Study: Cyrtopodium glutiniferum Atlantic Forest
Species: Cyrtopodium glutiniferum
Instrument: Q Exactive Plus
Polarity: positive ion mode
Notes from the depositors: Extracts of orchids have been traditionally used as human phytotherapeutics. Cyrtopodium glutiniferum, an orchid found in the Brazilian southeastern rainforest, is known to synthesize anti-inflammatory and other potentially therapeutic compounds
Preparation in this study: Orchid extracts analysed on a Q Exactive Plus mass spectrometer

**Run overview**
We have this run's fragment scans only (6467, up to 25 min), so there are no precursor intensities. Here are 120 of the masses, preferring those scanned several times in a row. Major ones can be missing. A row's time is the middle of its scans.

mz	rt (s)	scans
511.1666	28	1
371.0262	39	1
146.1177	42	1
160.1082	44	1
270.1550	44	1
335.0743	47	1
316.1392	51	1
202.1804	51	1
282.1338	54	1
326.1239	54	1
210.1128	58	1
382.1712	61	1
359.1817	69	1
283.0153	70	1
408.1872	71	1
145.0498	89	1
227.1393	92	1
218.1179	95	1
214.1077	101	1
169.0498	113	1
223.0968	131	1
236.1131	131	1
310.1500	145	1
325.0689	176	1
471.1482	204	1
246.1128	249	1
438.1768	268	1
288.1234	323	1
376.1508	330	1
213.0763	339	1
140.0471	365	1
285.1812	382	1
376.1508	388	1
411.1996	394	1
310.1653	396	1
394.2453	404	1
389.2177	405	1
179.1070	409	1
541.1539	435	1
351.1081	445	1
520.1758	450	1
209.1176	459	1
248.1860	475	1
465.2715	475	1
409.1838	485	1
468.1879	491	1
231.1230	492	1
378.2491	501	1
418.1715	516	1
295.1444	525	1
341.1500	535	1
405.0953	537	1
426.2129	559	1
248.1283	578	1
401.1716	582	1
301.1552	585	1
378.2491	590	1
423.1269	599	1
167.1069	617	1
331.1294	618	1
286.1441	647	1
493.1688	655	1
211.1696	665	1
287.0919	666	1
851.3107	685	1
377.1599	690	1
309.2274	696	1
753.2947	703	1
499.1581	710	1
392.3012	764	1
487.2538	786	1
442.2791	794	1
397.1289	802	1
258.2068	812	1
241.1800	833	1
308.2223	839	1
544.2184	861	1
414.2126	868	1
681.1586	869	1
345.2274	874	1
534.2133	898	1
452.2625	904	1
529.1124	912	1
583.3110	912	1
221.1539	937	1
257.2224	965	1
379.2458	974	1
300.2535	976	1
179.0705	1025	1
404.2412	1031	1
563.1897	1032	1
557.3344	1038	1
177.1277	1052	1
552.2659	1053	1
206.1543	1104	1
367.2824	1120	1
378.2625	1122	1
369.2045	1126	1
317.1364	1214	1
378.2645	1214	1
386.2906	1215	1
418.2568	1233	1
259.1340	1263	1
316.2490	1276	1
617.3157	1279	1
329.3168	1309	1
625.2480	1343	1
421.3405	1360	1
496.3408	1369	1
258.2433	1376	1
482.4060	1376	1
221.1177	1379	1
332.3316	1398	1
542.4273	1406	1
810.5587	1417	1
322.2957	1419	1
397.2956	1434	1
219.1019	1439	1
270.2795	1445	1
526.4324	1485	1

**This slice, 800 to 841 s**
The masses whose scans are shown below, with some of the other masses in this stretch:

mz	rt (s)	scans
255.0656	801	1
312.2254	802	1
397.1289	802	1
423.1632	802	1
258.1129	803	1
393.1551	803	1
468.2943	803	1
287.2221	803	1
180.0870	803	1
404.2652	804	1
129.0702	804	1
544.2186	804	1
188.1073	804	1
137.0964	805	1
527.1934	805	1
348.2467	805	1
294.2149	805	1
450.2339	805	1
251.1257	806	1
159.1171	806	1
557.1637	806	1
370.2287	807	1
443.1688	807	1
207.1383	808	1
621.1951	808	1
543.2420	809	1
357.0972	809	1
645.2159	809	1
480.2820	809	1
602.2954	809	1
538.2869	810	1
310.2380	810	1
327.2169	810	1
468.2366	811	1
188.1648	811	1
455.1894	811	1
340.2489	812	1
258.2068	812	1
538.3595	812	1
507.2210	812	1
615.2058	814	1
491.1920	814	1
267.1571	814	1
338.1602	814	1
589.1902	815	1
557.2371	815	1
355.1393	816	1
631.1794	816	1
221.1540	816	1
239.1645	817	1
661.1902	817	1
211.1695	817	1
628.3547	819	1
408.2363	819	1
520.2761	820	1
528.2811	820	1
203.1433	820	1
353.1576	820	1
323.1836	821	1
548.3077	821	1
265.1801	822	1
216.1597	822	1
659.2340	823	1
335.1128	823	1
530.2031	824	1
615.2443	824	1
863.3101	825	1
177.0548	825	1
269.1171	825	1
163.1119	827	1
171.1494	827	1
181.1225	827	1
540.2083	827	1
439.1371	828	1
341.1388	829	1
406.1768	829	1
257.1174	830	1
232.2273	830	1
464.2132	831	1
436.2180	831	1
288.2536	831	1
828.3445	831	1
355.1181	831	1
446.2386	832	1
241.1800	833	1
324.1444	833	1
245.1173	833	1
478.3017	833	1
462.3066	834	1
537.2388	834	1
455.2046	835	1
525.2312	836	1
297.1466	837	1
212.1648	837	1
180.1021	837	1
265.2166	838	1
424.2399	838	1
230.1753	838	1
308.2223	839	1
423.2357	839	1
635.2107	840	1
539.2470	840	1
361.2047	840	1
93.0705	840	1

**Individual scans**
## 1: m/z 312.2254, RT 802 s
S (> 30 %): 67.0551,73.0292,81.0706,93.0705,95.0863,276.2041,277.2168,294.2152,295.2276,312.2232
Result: Precursor loses H2O to 294.2152, 2 H2O to 276.2041. Small ions: 95.0863 C7H11+, 93.0705 C7H9+, 81.0706 C6H9+, 73.0292 C3H5O2+. Formula: undetermined. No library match.

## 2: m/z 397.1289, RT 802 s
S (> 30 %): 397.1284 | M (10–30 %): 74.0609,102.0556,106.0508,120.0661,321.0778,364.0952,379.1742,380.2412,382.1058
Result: Ion formula probably C22H21O7+.

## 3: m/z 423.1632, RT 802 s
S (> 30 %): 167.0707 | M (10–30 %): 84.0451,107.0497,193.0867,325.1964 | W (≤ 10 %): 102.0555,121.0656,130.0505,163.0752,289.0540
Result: Small ions: 130.0505 C5H8NO3+, 121.0656 C8H9O+, 107.0497 C7H7O+, 102.0555 C4H8NO2+, 84.0451 C4H6NO+. Formula: undetermined. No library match.

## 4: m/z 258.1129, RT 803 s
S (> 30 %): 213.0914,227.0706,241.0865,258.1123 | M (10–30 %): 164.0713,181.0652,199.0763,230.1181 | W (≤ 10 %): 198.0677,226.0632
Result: Composition C15H16NO3+; not identified further.
Assigned peaks: 164.0713 = C9H10NO2+ (loss of C6H6O); 181.0652 = C13H9O+ (loss of C2H7NO2); 199.0763 = C13H11O2+ (loss of C2H5NO); 213.0914 = C14H13O2+ (loss of CH3NO); 227.0706 = C14H11O3+ (loss of CH5N); 230.1181 = C14H16NO2+ (loss of CO); 241.0865 = C15H13O3+ (loss of NH3); 258.1123 = C15H16NO3+ (precursor)

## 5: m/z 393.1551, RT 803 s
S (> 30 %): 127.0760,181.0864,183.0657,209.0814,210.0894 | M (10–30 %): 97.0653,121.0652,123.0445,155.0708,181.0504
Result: Ion C20H25O8+, likely [M+H]+ of C20H24O8; structure open.
Assigned peaks: 97.0653 = C6H9O+; 121.0652 = C8H9O+; 123.0445 = C7H7O2+; 127.0760 = C7H11O2+; 155.0708 = C8H11O3+; 181.0504 = C9H9O4+; 181.0864 = C10H13O3+; 183.0657 = C9H11O4+; 209.0814 = C11H13O4+; 210.0894 = C11H14O4+•

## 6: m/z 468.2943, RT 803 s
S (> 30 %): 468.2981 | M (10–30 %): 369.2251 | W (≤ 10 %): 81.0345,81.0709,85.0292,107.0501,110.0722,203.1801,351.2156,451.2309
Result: Small ions: 110.0722 C5H8N3+, 107.0501 C7H7O+, 85.0292 C4H5O2+. Commonly read as 110.0722 (histidine immonium), though other structures fit. Formula: undetermined. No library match.

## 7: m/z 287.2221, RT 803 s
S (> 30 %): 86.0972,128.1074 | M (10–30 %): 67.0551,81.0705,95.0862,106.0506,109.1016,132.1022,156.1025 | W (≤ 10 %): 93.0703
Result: Small ions: 109.1016 C8H13+, 95.0862 C7H11+, 86.0972 C5H12N+, 81.0705 C6H9+. Commonly read as 86.0972 (leucine or isoleucine immonium), though other structures fit. Formula: undetermined. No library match.

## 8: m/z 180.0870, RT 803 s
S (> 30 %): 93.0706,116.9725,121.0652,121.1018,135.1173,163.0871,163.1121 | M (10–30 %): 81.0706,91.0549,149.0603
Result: Ion formula probably C6H14NO5+. This spectrum alone may not be enough to confirm it. Much of the strong signal is not assigned to this ion.

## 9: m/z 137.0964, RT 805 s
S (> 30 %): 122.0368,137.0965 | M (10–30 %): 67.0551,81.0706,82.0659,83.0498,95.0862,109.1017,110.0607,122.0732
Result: Ion C9H13O+, likely [M+H]+ of C9H12O; structure open.
Ranked candidates for C9H12O [M+H]+: 0.22 Mesitol, Cc1cc(C)c(O)c(C)c1; 0.20 2,4,4-trimethylcyclohexa-2,5-dien-1-one, CC1=CC(C)(C)C=CC1=O; 0.06 2,3,6-Trimethylphenol, Cc1ccc(C)c(O)c1C; 0.05 3,4,5-trimethylphenol, Cc1cc(O)cc(C)c1C; 0.04 2,3,5-trimethylphenol, Cc1cc(C)c(C)c(O)c1; 0.43 other
Assigned peaks: 67.0551 = C5H7+ (loss of C4H6O); 81.0706 = C6H9+ (loss of C3H4O); 83.0498 = C5H7O+ (loss of C4H6); 95.0862 = C7H11+ (loss of C2H2O); 109.1017 = C8H13+ (loss of CO); 122.0732 = C8H10O+•; 137.0965 = C9H13O+ (precursor)

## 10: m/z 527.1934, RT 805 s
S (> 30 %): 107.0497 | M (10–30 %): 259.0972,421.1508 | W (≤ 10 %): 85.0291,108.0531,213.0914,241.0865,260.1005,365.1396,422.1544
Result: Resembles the [M+H]+ spectrum of a known compound (COc1ccc(CCC(=O)c2c(O)cc(O)cc2OC2OC(CO)C(O)C(O)C2O)cc1, m/z 451.1599); the precursor differs by +C6H4. That gives C28H30O10 ([M+H]+). The link is tentative.
Assigned peaks: 85.0291 = C4H5O2+; 107.0497 = C7H7O+; 213.0914 = C14H13O2+; 241.0865 = C15H13O3+; 259.0972 = C15H15O4+; 365.1396 = C22H21O5+

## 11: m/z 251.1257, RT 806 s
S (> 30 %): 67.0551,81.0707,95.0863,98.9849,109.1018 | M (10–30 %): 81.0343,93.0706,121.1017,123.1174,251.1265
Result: Ion C12H20NaO4+, likely [M+Na]+ of C12H20O4; structure open.
Assigned peaks: 67.0551 = C5H7+; 81.0343 = C5H5O+; 81.0707 = C6H9+; 93.0706 = C7H9+; 95.0863 = C7H11+; 109.1018 = C8H13+; 121.1017 = C9H13+; 123.1174 = C9H15+; 251.1265 = C12H20NaO4+ (precursor)

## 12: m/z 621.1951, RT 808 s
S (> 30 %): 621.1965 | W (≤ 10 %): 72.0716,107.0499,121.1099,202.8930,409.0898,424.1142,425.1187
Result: Ion formula probably C31H34NaO12+. A better scan would help confirm this.
Assigned peaks: 107.0499 = C7H7O+; 424.1142 = C21H21NaO8+•; 621.1965 = C31H34NaO12+ (precursor)

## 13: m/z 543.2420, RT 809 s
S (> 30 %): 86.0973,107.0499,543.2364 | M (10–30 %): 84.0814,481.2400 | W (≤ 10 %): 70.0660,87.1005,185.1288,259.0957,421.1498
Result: Small ions: 107.0499 C7H7O+, 86.0973 C5H12N+, 84.0814 C5H10N+. Commonly read as 86.0973 (leucine or isoleucine immonium), 84.0814 (lysine or pipecolate immonium), though other structures fit. Formula: undetermined. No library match.

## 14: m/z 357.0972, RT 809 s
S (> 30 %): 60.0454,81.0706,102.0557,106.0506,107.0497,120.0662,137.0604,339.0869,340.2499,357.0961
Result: Precursor loses H2O to 339.0869. Small ions: 137.0604 C8H9O2+, 120.0662 C4H10NO3+, 107.0497 C7H7O+, 106.0506 C3H8NO3+, 102.0557 C4H8NO2+, 81.0706 C6H9+. Formula: undetermined. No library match.

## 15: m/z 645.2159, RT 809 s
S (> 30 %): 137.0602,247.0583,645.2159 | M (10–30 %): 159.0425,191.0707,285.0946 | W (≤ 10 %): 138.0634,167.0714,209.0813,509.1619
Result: Ion C30H38NaO14+, likely [M+Na]+ of C30H38O14; structure open.
Assigned peaks: 137.0602 = C8H9O2+; 159.0425 = C8H8NaO2+; 167.0714 = C9H11O3+; 191.0707 = C11H11O3+; 247.0583 = C11H12NaO5+; 645.2159 = C30H38NaO14+ (precursor)

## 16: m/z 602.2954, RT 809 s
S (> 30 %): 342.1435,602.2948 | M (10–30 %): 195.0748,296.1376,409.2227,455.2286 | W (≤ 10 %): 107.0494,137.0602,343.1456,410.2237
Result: Ion C31H41N5NaO6+, likely [M+Na]+ of C31H41N5O6; structure open. Class: Polypeptides.
Assigned peaks: 107.0494 = C7H7O+; 137.0602 = C8H9O2+; 195.0748 = C7H12N2NaO3+; 409.2227 = C21H30N4NaO3+; 455.2286 = C22H32N4NaO5+; 602.2948 = C31H41N5NaO6+ (precursor)

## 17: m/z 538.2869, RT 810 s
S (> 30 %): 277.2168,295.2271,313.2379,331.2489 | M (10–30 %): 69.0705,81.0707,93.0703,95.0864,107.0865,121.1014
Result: Ion formula probably C24H44NO12+. Another ion of the same compound would help confirm this.
Assigned peaks: 69.0705 = C5H9+; 81.0707 = C6H9+; 93.0703 = C7H9+; 95.0864 = C7H11+; 107.0865 = C8H11+; 121.1014 = C9H13+; 277.2168 = C18H29O2+; 313.2379 = C18H33O4+; 331.2489 = C18H35O5+

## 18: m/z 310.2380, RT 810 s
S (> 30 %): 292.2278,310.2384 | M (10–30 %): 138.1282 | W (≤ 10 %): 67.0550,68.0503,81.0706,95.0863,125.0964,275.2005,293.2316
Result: Composition C18H32NO3+; not identified further.
Assigned peaks: 67.0550 = C5H7+; 68.0503 = C4H6N+; 81.0706 = C6H9+; 95.0863 = C7H11+; 125.0964 = C8H13O+; 138.1282 = C9H16N+; 292.2278 = C18H30NO2+ (loss of H2O); 310.2384 = C18H32NO3+ (precursor)

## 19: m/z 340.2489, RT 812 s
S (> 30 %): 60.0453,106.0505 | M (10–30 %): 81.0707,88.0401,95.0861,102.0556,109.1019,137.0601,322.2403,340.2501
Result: Composition C19H34NO4+; not identified further. Class: Carboxylic acids and derivatives.
Assigned peaks: 60.0453 = C2H6NO+; 81.0707 = C6H9+; 88.0401 = C3H6NO2+; 95.0861 = C7H11+; 102.0556 = C4H8NO2+; 106.0505 = C3H8NO3+; 109.1019 = C8H13+; 137.0601 = C8H9O2+; 340.2501 = C19H34NO4+ (precursor)

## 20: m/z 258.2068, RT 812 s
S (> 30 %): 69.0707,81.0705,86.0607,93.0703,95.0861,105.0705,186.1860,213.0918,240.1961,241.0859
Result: Composition C14H28NO3+; not identified further.
Assigned peaks: 69.0707 = C5H9+; 81.0705 = C6H9+; 93.0703 = C7H9+; 95.0861 = C7H11+; 105.0705 = C8H9+; 186.1860 = C11H24NO+ (loss of C3H4O2); 240.1961 = C14H26NO2+ (loss of H2O)

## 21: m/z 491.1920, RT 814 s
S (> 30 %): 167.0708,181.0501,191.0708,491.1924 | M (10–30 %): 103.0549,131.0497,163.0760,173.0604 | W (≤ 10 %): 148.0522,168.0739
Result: Composition C25H31O10+; not identified further.
Assigned peaks: 103.0549 = C8H7+; 131.0497 = C9H7O+; 163.0760 = C10H11O2+; 167.0708 = C9H11O3+; 173.0604 = C11H9O2+; 181.0501 = C9H9O4+; 191.0708 = C11H11O3+; 491.1924 = C25H31O10+ (precursor)

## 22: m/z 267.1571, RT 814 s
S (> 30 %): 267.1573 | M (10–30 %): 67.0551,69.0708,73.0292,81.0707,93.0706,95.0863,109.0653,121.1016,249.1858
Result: Ion formula probably C13H24NaO4+. This spectrum alone may not be enough to confirm it.
Ranked candidates for C13H24O4 [M+Na]+: 0.14 Brassylic acid, O=C(O)CCCCCCCCCCCC(=O)O; 0.03 12-methoxy-12-oxododecanoic acid, COC(=O)CCCCCCCCCCC(=O)O; 0.83 other
Assigned peaks: 67.0551 = C5H7+; 69.0708 = C5H9+; 73.0292 = C3H5O2+; 81.0707 = C6H9+; 93.0706 = C7H9+; 95.0863 = C7H11+; 109.0653 = C7H9O+; 121.1016 = C9H13+; 267.1573 = C13H24NaO4+ (precursor)

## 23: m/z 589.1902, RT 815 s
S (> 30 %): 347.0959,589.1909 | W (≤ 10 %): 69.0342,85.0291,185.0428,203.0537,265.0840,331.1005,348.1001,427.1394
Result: Ion C27H34NaO13+, likely [M+Na]+ of C27H34O13; structure open.
Assigned peaks: 85.0291 = C4H5O2+; 185.0428 = C6H10NaO5+; 203.0537 = C6H12NaO6+; 347.0959 = C12H20NaO10+; 427.1394 = C21H24NaO8+; 589.1909 = C27H34NaO13+ (precursor)

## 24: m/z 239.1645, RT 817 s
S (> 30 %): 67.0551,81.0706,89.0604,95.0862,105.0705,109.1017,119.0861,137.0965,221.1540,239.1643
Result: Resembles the [M+H]+ spectrum of 1-methyl-4-(6-methylhept-5-en-2-yl)-2,3-dioxabicyclo[2.2.2]oct-5-ene (CC(C)=CCCC(C)C12C=CC(C)(CC1)OO2, m/z 237.1849); the precursor differs by +O -CH2. Ion C14H23O3+, neutral C14H22O3. Treat the relationship as a lead only.
Assigned peaks: 67.0551 = C5H7+; 81.0706 = C6H9+; 95.0862 = C7H11+; 105.0705 = C8H9+; 109.1017 = C8H13+; 119.0861 = C9H11+; 137.0965 = C9H13O+; 221.1540 = C14H21O2+ (loss of H2O); 239.1643 = C14H23O3+ (precursor)

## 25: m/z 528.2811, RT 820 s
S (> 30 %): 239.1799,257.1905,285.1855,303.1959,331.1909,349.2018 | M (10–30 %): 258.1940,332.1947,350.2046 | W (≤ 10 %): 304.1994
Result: Ion C26H42NO10+, likely [M+NH4]+ of C26H38O10; structure open. Class: Prenol lipids.
Assigned peaks: 239.1799 = C18H23+; 257.1905 = C18H25O+; 285.1855 = C19H25O2+; 349.2018 = C20H29O5+

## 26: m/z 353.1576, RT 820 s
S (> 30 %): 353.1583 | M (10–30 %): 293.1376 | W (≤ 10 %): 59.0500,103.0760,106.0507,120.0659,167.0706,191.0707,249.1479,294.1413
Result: Ion C16H26NaO7+, likely [M+Na]+ of C16H26O7; structure open.
Assigned peaks: 59.0500 = C3H7O+; 103.0760 = C5H11O2+; 167.0706 = C9H11O3+; 191.0707 = C11H11O3+; 249.1479 = C13H22NaO3+; 293.1376 = C14H22NaO5+ (loss of C2H4O2); 353.1583 = C16H26NaO7+ (precursor)

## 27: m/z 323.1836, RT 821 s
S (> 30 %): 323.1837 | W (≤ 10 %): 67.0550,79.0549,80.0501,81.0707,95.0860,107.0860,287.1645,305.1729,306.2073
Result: Ion C16H28NaO5+, likely [M+Na]+ of C16H28O5; structure open.
Assigned peaks: 67.0550 = C5H7+; 79.0549 = C6H7+; 81.0707 = C6H9+; 95.0860 = C7H11+; 107.0860 = C8H11+; 305.1729 = C16H26NaO4+ (loss of H2O); 323.1837 = C16H28NaO5+ (precursor)

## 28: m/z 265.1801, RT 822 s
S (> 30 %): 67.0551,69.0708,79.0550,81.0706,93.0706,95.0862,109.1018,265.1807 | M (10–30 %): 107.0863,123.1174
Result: Composition C16H25O3+; not identified further.
Assigned peaks: 67.0551 = C5H7+; 69.0708 = C5H9+; 79.0550 = C6H7+; 81.0706 = C6H9+; 93.0706 = C7H9+; 95.0862 = C7H11+; 107.0863 = C8H11+; 109.1018 = C8H13+; 123.1174 = C9H15+; 265.1807 = C16H25O3+ (precursor)

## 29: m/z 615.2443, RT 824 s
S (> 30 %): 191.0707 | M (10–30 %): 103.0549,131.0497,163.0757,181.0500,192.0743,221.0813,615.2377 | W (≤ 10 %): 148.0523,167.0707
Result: Ion C32H39O12+, likely [M+H]+ of C32H38O12; structure open. Class: Furanoid lignans.
Ranked candidates for C32H38O12 [M+H]+: 0.18 buddlenol C, COc1cc(C(O)C(CO)Oc2c(OC)cc(C3OCC4C(c5cc(OC)c(O)c(OC)c5)OCC34)cc2OC)ccc1O; 0.82 other
Assigned peaks: 103.0549 = C8H7+; 131.0497 = C9H7O+; 163.0757 = C10H11O2+; 167.0707 = C9H11O3+; 181.0500 = C9H9O4+; 191.0707 = C11H11O3+; 221.0813 = C12H13O4+

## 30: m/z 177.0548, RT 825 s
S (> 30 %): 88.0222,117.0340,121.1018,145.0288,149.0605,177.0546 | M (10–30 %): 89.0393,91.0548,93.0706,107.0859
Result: Ion C10H9O3+, likely [M+H]+ of C10H8O3; structure open.
Assigned peaks: 89.0393 = C7H5+ (loss of C3H4O3); 91.0548 = C7H7+ (loss of C3H2O3); 93.0706 = C7H9+ (loss of C3O3); 117.0340 = C8H5O+ (loss of C2H4O2); 145.0288 = C9H5O2+ (loss of CH4O); 149.0605 = C9H9O2+ (loss of CO); 177.0546 = C10H9O3+ (precursor)

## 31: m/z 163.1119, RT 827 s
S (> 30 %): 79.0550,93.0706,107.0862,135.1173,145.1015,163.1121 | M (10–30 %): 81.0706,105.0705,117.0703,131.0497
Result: Composition C11H15O+; not identified further.
Assigned peaks: 79.0550 = C6H7+ (loss of C5H8O); 81.0706 = C6H9+ (loss of C5H6O); 93.0706 = C7H9+ (loss of C4H6O); 105.0705 = C8H9+ (loss of C3H6O); 107.0862 = C8H11+ (loss of C3H4O); 117.0703 = C9H9+ (loss of C2H6O); 135.1173 = C10H15+ (loss of CO); 145.1015 = C11H13+ (loss of H2O); 163.1121 = C11H15O+ (precursor)

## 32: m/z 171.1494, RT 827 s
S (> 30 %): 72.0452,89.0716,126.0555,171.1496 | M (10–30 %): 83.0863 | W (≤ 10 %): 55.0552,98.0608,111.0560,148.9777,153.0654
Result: [M+H]+ of C9H18N2O; a weak lead is 3-Cyclohexyl-1,1-dimethylurea, CN(C)C(=O)NC1CCCCC1 or something close to it.
Ranked candidates for C9H18N2O [M+H]+: 0.25 3-Cyclohexyl-1,1-dimethylurea, CN(C)C(=O)NC1CCCCC1; 0.75 other
Assigned peaks: 55.0552 = C4H7+; 72.0452 = C3H6NO+ (loss of C6H13N); 83.0863 = C6H11+ (loss of C3H8N2O); 89.0716 = C3H9N2O+ (loss of C6H10); 98.0608 = C5H8NO+ (loss of C4H11N); 171.1496 = C9H19N2O+ (precursor)

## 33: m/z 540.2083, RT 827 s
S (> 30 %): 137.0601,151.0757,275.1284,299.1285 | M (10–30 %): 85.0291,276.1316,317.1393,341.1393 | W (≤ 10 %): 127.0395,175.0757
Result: Ion C25H34NO12+, likely [M+NH4]+ of C25H30O12; structure open. Class: Stilbenes.
Assigned peaks: 85.0291 = C4H5O2+; 127.0395 = C6H7O3+; 137.0601 = C8H9O2+; 151.0757 = C9H11O2+; 175.0757 = C11H11O2+; 275.1284 = C16H19O4+; 299.1285 = C18H19O4+; 317.1393 = C18H21O5+; 341.1393 = C20H21O5+

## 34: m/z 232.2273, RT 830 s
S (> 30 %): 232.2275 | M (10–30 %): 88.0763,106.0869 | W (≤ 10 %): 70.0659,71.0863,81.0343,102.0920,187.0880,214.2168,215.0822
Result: Composition C13H30NO2+; not identified further.
Assigned peaks: 71.0863 = C5H11+; 214.2168 = C13H28NO+ (loss of H2O); 232.2275 = C13H30NO2+ (precursor)

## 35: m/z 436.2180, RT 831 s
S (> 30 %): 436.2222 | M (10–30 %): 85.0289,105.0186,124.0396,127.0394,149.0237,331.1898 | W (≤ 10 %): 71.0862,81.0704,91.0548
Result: Composition C19H34NO10+; not identified further.
Assigned peaks: 71.0862 = C5H11+; 81.0704 = C6H9+; 85.0289 = C4H5O2+; 91.0548 = C7H7+; 105.0186 = C3H5O4+; 127.0394 = C6H7O3+; 149.0237 = C8H5O3+; 436.2222 = C19H34NO10+ (precursor)

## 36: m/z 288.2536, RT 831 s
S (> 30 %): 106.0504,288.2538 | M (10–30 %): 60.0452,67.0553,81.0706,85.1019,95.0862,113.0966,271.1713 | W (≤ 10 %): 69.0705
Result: Ion formula probably C16H34NO3+.
Assigned peaks: 60.0452 = C2H6NO+; 67.0553 = C5H7+; 69.0705 = C5H9+; 81.0706 = C6H9+; 85.1019 = C6H13+; 95.0862 = C7H11+; 106.0504 = C3H8NO3+; 113.0966 = C7H13O+; 288.2538 = C16H34NO3+ (precursor)

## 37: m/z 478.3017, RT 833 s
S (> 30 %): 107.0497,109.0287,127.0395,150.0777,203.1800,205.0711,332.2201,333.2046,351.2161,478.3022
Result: Composition C23H44NO9+; not identified further.
Assigned peaks: 107.0497 = C7H7O+; 109.0287 = C6H5O2+; 127.0395 = C6H7O3+; 150.0777 = C5H12NO4+; 203.1800 = C15H23+; 205.0711 = C8H13O6+; 478.3022 = C23H44NO9+ (precursor)

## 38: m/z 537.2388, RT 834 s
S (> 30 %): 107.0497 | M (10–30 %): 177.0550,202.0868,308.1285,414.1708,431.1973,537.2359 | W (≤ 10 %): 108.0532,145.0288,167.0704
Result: Ion C33H33N2O5+, likely [M+H]+ of C33H32N2O5; structure open.
Assigned peaks: 107.0497 = C7H7O+; 145.0288 = C9H5O2+; 167.0704 = C9H11O3+; 177.0550 = C10H9O3+; 202.0868 = C12H12NO2+; 414.1708 = C26H24NO4+; 537.2359 = C33H33N2O5+ (precursor)

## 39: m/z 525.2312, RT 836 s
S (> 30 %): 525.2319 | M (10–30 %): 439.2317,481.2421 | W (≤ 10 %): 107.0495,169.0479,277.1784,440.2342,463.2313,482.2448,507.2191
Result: Ion C24H38NaO11+, likely [M+Na]+ of C24H38O11; structure open. Class: Prenol lipids.
Assigned peaks: 107.0495 = C7H7O+; 169.0479 = C6H10NaO4+; 277.1784 = C15H26NaO3+; 439.2317 = C21H36NaO8+ (loss of C3H2O3); 463.2313 = C23H36NaO8+ (loss of CH2O3); 481.2421 = C23H38NaO9+ (loss of CO2); 525.2319 = C24H38NaO11+ (precursor)

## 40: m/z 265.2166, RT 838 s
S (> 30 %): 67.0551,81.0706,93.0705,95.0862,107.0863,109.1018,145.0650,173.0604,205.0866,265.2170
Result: Composition C17H29O2+; not identified further. Class: Fatty Acyls.
Assigned peaks: 67.0551 = C5H7+; 81.0706 = C6H9+; 93.0705 = C7H9+; 95.0862 = C7H11+; 107.0863 = C8H11+; 109.1018 = C8H13+; 265.2170 = C17H29O2+ (precursor)

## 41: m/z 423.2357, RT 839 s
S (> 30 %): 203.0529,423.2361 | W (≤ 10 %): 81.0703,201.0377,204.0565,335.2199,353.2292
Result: Ion C21H36NaO7+, likely [M+Na]+ of C21H36O7; structure open.
Assigned peaks: 201.0377 = C6H10NaO6+; 203.0529 = C6H12NaO6+; 423.2361 = C21H36NaO7+ (precursor)

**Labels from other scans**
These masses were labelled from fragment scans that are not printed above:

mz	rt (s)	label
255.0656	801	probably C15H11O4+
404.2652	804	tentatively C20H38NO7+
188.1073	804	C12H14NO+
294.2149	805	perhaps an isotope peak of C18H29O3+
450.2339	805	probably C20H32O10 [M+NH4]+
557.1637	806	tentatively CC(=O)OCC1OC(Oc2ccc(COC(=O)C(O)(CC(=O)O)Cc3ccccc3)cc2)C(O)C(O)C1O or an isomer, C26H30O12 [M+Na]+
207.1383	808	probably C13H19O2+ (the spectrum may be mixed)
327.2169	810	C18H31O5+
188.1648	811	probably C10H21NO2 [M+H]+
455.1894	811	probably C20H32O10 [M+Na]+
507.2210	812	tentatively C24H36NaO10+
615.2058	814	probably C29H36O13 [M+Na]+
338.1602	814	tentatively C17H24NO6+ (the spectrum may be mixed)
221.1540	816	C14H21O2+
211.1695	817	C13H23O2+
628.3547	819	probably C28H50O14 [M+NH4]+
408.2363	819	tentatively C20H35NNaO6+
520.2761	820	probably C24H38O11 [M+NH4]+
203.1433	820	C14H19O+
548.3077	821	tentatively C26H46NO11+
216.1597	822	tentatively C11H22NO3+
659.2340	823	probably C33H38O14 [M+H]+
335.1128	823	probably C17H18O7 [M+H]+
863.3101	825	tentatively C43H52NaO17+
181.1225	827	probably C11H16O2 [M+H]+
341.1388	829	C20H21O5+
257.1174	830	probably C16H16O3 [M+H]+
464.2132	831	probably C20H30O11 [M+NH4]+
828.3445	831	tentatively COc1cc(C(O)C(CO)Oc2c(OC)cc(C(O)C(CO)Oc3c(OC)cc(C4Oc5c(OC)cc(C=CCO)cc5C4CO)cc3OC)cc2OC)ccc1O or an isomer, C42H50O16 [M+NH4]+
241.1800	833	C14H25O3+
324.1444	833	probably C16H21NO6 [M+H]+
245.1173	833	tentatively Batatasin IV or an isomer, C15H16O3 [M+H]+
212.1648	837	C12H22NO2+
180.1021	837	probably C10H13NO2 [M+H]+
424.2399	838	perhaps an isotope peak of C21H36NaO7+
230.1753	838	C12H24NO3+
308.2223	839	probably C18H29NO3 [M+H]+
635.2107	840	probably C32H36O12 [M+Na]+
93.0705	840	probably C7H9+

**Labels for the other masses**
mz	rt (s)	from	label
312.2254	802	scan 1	no label
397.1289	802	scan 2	tentatively C22H21O7+
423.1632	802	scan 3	no label
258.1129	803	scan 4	C15H16NO3+
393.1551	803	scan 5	probably C20H24O8 [M+H]+
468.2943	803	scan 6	no label
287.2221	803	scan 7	no label
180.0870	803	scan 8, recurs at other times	tentatively C6H14NO5+ (the spectrum may be mixed) (perhaps background, or a peak's tail)
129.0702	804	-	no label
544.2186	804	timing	probably [M+NH4]+ of the molecule that gives 527.1934 (C28H30O10)
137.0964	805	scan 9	probably C9H12O [M+H]+
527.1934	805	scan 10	probably C28H30O10 [M+H]+
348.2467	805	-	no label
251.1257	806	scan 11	probably C12H20O4 [M+Na]+
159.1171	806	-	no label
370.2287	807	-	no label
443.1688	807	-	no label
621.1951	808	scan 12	tentatively C31H34NaO12+
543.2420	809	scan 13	no label
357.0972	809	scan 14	no label
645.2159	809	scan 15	probably C30H38O14 [M+Na]+
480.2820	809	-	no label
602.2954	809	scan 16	probably C31H41N5O6 [M+Na]+
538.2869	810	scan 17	tentatively C24H44NO12+
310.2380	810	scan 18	C18H32NO3+
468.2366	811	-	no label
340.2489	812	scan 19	C19H34NO4+
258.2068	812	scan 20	C14H28NO3+
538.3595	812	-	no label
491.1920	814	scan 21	C25H31O10+
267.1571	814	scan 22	tentatively C13H24NaO4+
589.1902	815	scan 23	probably C27H34O13 [M+Na]+
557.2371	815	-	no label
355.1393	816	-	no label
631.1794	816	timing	probably [M+K]+ of the molecule that gives 615.2058 (C29H36O13)
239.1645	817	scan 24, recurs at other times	probably C14H22O3 [M+H]+ (perhaps background, or a peak's tail)
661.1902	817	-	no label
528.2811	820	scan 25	probably C26H38O10 [M+NH4]+
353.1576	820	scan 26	probably C16H26O7 [M+Na]+
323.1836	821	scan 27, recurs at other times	probably C16H28O5 [M+Na]+ (perhaps background, or a peak's tail)
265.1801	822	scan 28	C16H25O3+
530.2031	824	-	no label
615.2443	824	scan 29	probably C32H38O12 [M+H]+
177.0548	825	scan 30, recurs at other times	probably C10H8O3 [M+H]+ (perhaps background, or a peak's tail)
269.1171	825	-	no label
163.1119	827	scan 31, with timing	probably [M+H-H2O]+ of the molecule that gives 181.1225 (C11H16O2)
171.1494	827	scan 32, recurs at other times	tentatively 3-Cyclohexyl-1,1-dimethylurea or an isomer, C9H18N2O [M+H]+ (perhaps background, or a peak's tail)
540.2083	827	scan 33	probably C25H30O12 [M+NH4]+
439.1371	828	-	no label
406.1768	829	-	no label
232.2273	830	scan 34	C13H30NO2+
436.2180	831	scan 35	C19H34NO10+
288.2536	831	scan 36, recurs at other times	tentatively C16H34NO3+ (perhaps background, or a peak's tail)
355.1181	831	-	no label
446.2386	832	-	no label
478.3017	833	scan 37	C23H44NO9+
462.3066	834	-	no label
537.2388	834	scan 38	probably C33H32N2O5 [M+H]+
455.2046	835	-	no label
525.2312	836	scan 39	probably C24H38O11 [M+Na]+
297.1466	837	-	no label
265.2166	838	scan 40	C17H29O2+
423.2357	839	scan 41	probably C21H36O7 [M+Na]+
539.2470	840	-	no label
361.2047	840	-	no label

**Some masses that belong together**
- At 805 s, 2 masses probably come from one molecule, C28H30O10: 527.1934 [M+H]+ and 544.2186 [M+NH4]+.
- At 814 s, 2 masses probably come from one molecule, C29H36O13: 615.2058 [M+Na]+ and 631.1794 [M+K]+.
- At 827 s, 2 masses probably come from one molecule, C11H16O2: 181.1225 [M+H]+ and 163.1119 [M+H-H2O]+.